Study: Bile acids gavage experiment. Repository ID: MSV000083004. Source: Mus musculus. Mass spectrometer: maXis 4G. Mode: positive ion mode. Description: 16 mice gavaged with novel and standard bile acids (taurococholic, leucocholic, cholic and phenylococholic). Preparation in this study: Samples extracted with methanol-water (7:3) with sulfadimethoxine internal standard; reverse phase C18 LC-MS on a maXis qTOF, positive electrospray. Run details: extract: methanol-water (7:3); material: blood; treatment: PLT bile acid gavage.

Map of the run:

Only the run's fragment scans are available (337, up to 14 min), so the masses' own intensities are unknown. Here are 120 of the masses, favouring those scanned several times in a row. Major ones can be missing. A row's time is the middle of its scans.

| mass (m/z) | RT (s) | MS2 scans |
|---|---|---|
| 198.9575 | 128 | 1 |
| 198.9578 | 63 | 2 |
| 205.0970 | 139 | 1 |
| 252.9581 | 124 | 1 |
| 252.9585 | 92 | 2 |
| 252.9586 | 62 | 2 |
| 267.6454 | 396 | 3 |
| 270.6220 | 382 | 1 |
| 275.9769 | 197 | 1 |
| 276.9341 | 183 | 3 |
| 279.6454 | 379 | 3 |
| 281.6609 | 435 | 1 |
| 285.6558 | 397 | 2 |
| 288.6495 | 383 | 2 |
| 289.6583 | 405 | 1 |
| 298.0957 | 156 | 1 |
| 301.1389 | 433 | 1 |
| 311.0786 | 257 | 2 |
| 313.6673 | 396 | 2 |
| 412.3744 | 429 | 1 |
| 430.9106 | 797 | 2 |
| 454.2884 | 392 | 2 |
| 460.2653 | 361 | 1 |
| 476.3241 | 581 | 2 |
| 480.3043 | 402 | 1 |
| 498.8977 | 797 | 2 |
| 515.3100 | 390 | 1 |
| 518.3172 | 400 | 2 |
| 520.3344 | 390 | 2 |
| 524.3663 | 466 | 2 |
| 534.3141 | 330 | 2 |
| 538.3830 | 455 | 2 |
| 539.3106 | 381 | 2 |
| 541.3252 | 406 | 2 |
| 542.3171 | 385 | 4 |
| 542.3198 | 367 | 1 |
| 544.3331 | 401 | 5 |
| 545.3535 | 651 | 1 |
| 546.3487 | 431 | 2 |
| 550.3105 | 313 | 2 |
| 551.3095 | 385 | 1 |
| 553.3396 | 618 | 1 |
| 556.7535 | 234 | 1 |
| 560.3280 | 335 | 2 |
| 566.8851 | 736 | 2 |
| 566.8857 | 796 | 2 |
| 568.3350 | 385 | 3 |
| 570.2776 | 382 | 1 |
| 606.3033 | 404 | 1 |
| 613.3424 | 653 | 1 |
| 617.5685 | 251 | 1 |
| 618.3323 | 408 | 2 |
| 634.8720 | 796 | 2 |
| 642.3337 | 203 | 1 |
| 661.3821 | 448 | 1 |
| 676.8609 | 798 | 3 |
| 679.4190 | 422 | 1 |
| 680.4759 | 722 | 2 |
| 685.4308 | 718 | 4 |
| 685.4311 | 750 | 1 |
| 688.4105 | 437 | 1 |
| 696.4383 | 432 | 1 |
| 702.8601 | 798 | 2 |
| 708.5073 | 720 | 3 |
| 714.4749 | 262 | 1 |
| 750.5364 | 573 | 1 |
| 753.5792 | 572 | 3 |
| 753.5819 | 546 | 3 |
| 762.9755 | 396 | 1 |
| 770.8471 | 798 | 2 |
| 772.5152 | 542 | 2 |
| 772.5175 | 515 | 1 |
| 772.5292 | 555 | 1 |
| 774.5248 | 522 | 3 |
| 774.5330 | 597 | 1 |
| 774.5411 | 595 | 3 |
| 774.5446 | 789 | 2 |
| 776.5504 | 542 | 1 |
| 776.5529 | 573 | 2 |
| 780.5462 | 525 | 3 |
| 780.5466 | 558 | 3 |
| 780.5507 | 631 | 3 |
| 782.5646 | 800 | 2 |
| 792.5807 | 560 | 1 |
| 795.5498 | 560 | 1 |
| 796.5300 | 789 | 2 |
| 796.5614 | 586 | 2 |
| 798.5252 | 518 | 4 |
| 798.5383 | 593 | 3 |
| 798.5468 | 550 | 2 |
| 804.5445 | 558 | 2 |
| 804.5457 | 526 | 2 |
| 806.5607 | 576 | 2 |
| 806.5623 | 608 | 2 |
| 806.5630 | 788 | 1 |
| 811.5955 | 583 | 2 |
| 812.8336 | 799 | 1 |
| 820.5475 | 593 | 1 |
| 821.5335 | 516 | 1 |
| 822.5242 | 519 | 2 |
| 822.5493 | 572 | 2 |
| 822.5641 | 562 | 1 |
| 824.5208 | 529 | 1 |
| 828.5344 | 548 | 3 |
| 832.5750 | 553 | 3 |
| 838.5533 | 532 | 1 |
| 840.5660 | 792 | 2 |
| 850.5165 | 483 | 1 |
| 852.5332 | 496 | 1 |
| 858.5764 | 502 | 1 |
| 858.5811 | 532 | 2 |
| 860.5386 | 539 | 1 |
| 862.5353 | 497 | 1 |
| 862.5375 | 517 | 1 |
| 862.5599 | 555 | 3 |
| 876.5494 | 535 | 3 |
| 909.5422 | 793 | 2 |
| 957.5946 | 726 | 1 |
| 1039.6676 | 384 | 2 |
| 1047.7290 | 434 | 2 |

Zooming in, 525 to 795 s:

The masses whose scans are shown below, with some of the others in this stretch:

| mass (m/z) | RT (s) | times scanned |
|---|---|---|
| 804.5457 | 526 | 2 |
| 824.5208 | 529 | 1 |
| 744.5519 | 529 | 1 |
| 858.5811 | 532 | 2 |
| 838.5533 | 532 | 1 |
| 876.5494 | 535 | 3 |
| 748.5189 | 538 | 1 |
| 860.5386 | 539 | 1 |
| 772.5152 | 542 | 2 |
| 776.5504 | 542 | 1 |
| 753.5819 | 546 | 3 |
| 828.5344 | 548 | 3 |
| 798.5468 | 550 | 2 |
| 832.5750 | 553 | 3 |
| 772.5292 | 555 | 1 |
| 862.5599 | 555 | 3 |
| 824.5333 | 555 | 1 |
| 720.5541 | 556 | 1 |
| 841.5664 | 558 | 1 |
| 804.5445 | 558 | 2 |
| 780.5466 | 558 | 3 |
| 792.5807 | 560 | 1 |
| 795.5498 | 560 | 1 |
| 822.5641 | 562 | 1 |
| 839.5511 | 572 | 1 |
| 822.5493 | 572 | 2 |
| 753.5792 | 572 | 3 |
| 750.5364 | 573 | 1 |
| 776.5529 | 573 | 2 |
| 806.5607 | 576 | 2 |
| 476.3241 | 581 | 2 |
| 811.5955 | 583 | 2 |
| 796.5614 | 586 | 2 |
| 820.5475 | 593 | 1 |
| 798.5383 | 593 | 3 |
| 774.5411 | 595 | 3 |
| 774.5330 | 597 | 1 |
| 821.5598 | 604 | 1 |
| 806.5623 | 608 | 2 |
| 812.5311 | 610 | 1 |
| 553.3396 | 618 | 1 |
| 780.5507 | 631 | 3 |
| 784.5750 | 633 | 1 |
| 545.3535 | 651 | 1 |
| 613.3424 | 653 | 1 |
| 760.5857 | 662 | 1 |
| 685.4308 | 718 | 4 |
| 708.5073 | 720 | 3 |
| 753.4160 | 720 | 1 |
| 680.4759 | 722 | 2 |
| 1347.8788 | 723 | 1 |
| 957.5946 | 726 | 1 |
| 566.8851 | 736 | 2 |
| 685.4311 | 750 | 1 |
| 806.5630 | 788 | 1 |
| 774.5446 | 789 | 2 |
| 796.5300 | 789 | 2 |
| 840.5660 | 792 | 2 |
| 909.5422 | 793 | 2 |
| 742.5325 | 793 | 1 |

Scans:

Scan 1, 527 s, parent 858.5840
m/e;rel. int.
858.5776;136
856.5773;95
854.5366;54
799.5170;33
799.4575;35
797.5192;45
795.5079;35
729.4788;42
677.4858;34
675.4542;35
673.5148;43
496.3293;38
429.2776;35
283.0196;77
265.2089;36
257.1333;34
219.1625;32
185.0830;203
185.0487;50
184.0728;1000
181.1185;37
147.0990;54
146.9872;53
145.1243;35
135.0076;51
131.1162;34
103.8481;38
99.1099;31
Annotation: Best ion formula, uncertain: C46H85NO11P+. Confidence 0.58.

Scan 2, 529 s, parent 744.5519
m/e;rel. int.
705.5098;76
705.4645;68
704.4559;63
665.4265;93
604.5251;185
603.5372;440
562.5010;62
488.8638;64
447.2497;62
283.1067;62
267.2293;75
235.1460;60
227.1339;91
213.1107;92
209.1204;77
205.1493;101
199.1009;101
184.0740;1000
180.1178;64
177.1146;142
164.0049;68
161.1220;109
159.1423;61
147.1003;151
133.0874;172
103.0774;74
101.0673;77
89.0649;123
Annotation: Mass differences fit C2H8NO4P to 603.5372. Assigned ions: 603.5372 C39H71O4+, 447.2497 C22H40O7P+. Best ion formula, uncertain: C41H79NO8P+. Confidence 0.79. Likely class: Glycerophospholipids.

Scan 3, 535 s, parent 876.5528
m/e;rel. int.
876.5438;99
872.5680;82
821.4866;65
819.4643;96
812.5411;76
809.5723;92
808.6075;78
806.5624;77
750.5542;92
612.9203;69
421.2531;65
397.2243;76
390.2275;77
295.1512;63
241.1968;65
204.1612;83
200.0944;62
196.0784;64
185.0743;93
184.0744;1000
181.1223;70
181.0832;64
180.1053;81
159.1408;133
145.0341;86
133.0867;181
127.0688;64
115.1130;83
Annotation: Best ion formula, uncertain: C50H80NNaO8P+. This ion alone may not settle the call. Confidence 0.56.

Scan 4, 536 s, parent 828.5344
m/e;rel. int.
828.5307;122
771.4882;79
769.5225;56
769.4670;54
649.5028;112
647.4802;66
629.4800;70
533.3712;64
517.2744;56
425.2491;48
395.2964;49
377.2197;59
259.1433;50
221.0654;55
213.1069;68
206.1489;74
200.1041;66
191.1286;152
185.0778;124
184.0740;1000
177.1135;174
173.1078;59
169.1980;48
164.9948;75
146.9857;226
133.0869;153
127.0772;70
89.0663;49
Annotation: Assigned product ions: 649.5028 C39H69O7+, 191.1286 C9H19O4+, 164.9948 C4H6O5P+, 146.9857 C4H4O4P+. C44H79NO11P+; most likely C44H78NO11P as [M+H]+. No structure assigned. Confidence 0.74. Likely class: Glycerophospholipids.
Possible structures for C44H78NO11P [M+H]+ (probability): CCCCCC=CCC1C(=CC2OC2CCCC(=O)OC(COC(=O)CCCCCCCCCCCCCCC)COP(=O)([O-])OCC[N+](C)(C)C)C(=O)CC1O, p=39% | CCC=CCC(O)C=CC1C2CC(OO2)C1CC=CCCCC(=O)OC(COC(=O)CCCCCCCCCCCCCCC)COP(=O)([O-])OCC[N+](C)(C)C, p=3% | none of these, p=58%

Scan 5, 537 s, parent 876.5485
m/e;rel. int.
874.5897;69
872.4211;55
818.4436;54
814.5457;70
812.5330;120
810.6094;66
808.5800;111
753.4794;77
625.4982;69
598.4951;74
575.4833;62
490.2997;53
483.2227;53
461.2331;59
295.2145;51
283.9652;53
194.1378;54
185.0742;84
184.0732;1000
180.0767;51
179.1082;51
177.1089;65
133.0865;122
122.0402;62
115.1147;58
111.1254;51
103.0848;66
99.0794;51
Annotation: Best ion formula, uncertain: C50H80NNaO8P+. This ion alone may not settle the call. Confidence 0.72.

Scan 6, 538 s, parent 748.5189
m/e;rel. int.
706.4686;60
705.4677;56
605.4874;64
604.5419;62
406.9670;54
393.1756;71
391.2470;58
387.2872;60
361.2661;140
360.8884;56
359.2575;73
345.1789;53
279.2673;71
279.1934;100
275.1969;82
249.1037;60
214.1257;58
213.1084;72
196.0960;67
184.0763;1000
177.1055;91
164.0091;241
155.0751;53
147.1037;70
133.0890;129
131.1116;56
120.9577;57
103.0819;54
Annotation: Best ion formula, uncertain: C43H75NO7P+. This scan alone may not settle the call. Confidence 0.67.

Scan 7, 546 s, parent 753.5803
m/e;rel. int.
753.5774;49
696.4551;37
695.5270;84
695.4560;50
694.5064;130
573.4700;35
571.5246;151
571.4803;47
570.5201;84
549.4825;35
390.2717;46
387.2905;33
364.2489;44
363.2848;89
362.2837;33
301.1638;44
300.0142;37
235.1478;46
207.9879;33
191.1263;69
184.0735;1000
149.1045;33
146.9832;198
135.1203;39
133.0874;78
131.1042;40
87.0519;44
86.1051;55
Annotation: Best ion formula, uncertain: C41H83N2NaO6P+. This scan alone may not settle the call. Confidence 0.78.

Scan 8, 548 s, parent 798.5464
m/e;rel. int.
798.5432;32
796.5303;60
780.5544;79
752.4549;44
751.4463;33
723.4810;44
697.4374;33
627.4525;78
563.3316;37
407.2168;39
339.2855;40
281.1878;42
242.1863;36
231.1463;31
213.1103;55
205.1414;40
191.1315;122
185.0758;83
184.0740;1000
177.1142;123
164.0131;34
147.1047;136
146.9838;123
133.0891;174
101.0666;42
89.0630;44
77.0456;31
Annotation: Best ion formula, uncertain: C40H81NO12P+. The call may need more than this one scan. Confidence 0.66.

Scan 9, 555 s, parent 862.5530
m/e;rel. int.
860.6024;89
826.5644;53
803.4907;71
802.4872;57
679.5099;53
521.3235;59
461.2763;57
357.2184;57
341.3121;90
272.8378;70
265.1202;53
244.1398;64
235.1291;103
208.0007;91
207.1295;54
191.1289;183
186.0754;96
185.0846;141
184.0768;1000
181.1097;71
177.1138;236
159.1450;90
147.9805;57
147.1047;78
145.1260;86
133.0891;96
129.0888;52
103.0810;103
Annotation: Fragments: 803.4907 C45H72O10P+, 208.0007 C5H7NO6P+, 191.1289 C9H19O4+, 186.0754 C8H12NO4+. Best ion formula, uncertain: C48H81NO10P+. Confidence 0.70. Likely class: Glycerophospholipids.
Possible structures for C48H80NO10P [M+H]+ (probability): CCC=CCC=CCC(O)C=CC=CCC=CCCCC(=O)OC(COC(=O)CCCCCCCCCCc1oc(CCC)c(C)c1C)COP(=O)([O-])OCC[N+](C)(C)C, p=5% | CCC=CC(O)CC=CC=CCC=CCC=CCCCC(=O)OC(COC(=O)CCCCCCCCCCc1oc(CCC)c(C)c1C)COP(=O)([O-])OCC[N+](C)(C)C, p=4% | none of these, p=91%

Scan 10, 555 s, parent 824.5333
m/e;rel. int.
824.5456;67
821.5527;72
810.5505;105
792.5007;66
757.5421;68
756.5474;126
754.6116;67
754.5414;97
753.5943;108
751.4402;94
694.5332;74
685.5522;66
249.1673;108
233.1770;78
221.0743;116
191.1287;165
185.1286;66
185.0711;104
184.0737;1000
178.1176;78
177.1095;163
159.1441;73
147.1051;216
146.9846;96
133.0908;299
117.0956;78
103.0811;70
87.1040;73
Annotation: Best ion formula, uncertain: C45H79NO10P+. This scan alone may not settle the call. Confidence 0.73.

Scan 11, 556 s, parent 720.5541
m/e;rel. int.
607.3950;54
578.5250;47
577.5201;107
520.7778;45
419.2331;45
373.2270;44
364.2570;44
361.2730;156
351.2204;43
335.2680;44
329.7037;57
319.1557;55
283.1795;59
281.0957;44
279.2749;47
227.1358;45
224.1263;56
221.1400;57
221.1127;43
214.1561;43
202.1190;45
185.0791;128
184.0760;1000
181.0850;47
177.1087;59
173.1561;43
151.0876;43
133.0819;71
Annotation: Fragments: 577.5201 C37H69O4+, 361.2730 C23H37O3+, 319.1557 C18H23O5+, 181.0850 C10H13O3+. A weak lead: PC 31:0, C39H79NO8P, [M]+. Confidence 0.56.

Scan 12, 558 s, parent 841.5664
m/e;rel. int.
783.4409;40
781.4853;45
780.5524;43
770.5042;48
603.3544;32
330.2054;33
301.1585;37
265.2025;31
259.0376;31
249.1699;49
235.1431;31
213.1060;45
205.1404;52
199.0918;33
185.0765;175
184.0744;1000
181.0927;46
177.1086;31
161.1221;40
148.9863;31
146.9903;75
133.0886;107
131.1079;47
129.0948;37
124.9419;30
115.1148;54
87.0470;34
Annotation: Fragment formulas: 780.5524 C44H79NO8P+, 249.1699 C12H25O5+, 131.1079 C7H15O2+. Best ion formula, uncertain: C45H82N2O10P+.

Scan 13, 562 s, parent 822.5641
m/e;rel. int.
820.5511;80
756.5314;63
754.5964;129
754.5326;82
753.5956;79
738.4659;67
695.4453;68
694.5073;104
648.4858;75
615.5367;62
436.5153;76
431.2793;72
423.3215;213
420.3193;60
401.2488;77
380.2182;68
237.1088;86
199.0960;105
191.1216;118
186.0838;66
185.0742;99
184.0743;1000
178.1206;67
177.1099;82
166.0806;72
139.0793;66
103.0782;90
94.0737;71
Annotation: A weak lead: PC 38:6;O, C46H80NO9P, [M+H]+. This scan alone may not settle the call. Confidence 0.60.

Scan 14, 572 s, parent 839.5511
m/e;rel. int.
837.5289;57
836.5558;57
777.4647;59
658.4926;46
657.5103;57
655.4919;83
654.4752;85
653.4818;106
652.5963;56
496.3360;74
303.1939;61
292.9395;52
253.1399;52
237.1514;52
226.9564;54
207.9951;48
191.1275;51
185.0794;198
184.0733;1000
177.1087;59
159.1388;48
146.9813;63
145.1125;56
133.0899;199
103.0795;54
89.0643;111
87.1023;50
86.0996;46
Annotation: Assigned product ions: 253.1399 C9H21N2O6+, 191.1275 C9H19O4+, 159.1388 C9H19O2+. A weak lead: PS 39:6, C45H76NO10P, [M+NH4]+. Confidence 0.58.

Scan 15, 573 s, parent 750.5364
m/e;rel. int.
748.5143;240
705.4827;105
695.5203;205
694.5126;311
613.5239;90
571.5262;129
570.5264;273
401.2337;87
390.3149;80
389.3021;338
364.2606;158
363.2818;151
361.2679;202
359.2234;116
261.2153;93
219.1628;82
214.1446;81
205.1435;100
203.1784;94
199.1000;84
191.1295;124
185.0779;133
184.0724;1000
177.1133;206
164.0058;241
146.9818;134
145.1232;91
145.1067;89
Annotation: Mass differences fit C2H7N to 705.4827. Fragment formulas: 570.5264 C38H68NO2+, 364.2606 C18H39NO4P+. Best ion formula, uncertain: C43H77NO7P+. Confidence 0.56.

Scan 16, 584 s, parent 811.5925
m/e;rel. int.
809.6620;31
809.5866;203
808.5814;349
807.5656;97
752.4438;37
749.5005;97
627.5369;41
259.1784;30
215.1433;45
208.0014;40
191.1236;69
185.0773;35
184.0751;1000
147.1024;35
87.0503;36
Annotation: Fragments: 215.1433 C15H19O+, 208.0014 C5H7NO6P+. Best ion formula, uncertain: C45H84N2O8P+. Confidence 0.64.

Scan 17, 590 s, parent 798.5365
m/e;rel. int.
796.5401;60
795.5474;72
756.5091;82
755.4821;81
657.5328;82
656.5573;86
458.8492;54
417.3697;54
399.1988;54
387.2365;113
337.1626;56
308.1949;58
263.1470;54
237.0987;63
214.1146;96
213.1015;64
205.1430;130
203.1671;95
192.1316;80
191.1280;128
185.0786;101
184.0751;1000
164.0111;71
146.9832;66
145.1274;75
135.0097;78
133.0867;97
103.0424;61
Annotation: Fragments: 205.1430 C10H21O4+, 191.1280 C9H19O4+, 164.0111 C4H7NO4P+, 146.9832 C4H4O4P+. Best ion formula, uncertain: C47H77NO7P+.

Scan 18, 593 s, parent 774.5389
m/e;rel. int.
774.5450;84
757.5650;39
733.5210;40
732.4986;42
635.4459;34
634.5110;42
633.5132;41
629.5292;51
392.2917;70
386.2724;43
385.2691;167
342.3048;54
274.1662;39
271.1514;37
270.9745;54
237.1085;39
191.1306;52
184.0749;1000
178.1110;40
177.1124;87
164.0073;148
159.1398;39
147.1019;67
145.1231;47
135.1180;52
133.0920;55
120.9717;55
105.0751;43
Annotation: Best ion formula, uncertain: C45H77NO7P+. Confidence 0.60.

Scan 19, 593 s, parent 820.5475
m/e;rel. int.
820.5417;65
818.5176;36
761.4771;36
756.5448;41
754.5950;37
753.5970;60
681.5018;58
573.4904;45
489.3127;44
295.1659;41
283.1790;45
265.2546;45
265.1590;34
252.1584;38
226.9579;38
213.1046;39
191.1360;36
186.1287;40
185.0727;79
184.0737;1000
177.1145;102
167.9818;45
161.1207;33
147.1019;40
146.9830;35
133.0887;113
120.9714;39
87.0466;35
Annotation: Fragments: 681.5018 C43H70O4P+, 265.2546 C18H33O+. A weak lead: PC 38:7;O, C46H78NO9P, [M+H]+. Confidence 0.58.

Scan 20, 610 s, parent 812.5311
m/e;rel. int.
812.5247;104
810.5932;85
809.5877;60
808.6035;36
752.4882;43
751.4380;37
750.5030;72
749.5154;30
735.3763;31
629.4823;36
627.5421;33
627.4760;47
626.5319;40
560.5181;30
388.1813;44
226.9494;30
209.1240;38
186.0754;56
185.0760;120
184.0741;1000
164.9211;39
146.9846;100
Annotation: Best ion formula, uncertain: C42H80NNaO10P+. This ion alone may not settle the call. Confidence 0.79.

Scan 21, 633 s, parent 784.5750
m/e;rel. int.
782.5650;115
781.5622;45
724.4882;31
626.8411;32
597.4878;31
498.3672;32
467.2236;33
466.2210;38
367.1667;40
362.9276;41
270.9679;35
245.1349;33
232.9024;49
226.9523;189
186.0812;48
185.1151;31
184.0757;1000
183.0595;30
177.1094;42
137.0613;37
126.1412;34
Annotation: Best ion formula, uncertain: C44H83NO8P+. Confidence 0.58.

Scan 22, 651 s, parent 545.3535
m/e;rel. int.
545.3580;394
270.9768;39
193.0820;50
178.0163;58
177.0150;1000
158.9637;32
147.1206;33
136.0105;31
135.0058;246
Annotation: Assigned ions: 177.0150 C7H6NaO4+, 135.0058 C5H4NaO3+. Best ion formula, uncertain: C34H50NaO4+. Confidence 0.64.

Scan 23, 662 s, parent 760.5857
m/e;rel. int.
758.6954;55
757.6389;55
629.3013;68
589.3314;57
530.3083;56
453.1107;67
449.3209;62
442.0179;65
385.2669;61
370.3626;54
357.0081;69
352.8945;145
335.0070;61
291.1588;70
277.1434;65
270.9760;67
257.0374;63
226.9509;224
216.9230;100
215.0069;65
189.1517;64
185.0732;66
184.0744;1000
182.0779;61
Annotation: A weak lead: PC 34:1, C42H82NO8P, [M+H]+. This scan alone may not settle the call. Confidence 0.52.

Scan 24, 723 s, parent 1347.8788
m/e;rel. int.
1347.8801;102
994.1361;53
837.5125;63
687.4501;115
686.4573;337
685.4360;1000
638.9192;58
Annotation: Best ion formula, uncertain: C84H126NaO8P2+. This ion alone may not settle the call. Much of the strong signal is not assigned to this ion.

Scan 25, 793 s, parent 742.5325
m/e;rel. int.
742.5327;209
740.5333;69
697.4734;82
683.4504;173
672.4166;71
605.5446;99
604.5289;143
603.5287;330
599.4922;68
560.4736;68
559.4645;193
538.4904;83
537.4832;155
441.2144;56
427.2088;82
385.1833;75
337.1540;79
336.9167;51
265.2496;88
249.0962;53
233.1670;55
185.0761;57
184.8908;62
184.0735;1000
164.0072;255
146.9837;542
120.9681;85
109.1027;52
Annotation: Peaks explained: 604.5289 C38H70NO4+, 146.9837 C4H4O4P+, 120.9681 C2H2O4P+. C41H77NO8P+; most likely C41H76NO8P as [M+H]+. No structure assigned. Confidence 0.80.

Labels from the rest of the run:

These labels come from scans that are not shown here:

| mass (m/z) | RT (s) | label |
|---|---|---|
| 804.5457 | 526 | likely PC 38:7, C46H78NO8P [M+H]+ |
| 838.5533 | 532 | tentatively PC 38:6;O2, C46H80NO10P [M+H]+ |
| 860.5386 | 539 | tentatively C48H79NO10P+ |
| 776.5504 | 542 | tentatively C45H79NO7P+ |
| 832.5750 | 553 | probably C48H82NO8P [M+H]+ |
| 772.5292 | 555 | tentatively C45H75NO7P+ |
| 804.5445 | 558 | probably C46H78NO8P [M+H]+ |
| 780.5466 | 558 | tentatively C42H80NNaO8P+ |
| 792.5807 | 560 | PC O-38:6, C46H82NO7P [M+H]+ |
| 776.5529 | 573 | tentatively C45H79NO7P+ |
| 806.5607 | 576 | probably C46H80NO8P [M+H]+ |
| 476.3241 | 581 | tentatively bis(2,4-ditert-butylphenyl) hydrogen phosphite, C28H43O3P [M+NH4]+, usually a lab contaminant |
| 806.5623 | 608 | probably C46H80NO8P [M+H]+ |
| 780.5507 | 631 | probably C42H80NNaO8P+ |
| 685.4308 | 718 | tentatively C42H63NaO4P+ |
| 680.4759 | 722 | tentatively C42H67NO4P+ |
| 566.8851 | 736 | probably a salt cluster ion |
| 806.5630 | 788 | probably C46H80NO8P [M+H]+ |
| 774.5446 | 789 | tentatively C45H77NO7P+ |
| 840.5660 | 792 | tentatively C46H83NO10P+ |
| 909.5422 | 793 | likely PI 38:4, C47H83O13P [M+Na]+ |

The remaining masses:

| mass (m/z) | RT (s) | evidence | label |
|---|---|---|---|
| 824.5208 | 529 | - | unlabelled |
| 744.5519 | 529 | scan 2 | tentatively C41H79NO8P+ |
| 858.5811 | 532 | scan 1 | tentatively C46H85NO11P+ |
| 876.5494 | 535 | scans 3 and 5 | tentatively C50H80NNaO8P+ |
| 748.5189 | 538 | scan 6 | tentatively C43H75NO7P+ |
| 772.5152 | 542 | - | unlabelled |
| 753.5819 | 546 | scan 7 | tentatively C41H83N2NaO6P+ |
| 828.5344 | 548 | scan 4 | probably C44H78NO11P [M+H]+ |
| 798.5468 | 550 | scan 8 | tentatively C40H81NO12P+ |
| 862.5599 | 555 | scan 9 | tentatively C48H81NO10P+ |
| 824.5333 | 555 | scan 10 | tentatively C45H79NO10P+ |
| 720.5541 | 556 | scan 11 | tentatively PC 31:0, C39H79NO8P [M]+ |
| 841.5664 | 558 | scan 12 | tentatively C45H82N2O10P+ |
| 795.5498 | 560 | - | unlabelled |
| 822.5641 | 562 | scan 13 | tentatively PC 38:6;O, C46H80NO9P [M+H]+ |
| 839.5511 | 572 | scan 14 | tentatively PS 39:6, C45H76NO10P [M+NH4]+ |
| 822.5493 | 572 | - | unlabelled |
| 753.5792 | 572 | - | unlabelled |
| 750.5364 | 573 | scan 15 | tentatively C43H77NO7P+ |
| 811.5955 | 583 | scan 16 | tentatively C45H84N2O8P+ |
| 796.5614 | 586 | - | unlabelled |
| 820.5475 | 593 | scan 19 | tentatively PC 38:7;O, C46H78NO9P [M+H]+ |
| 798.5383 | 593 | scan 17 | tentatively C47H77NO7P+ |
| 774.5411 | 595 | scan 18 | tentatively C45H77NO7P+ |
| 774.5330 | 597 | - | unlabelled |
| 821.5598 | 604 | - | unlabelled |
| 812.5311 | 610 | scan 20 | tentatively C42H80NNaO10P+ |
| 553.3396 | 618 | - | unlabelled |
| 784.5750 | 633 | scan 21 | tentatively C44H83NO8P+ |
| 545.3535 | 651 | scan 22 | tentatively C34H50NaO4+ |
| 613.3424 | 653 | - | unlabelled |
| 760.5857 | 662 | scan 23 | tentatively PC 34:1, C42H82NO8P [M+H]+ |
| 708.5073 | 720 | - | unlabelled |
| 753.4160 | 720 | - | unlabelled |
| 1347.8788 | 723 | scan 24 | tentatively C84H126NaO8P2+ (the spectrum may be mixed) |
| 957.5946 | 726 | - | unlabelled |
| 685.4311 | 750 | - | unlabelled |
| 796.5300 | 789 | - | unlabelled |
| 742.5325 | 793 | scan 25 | probably C41H76NO8P [M+H]+ |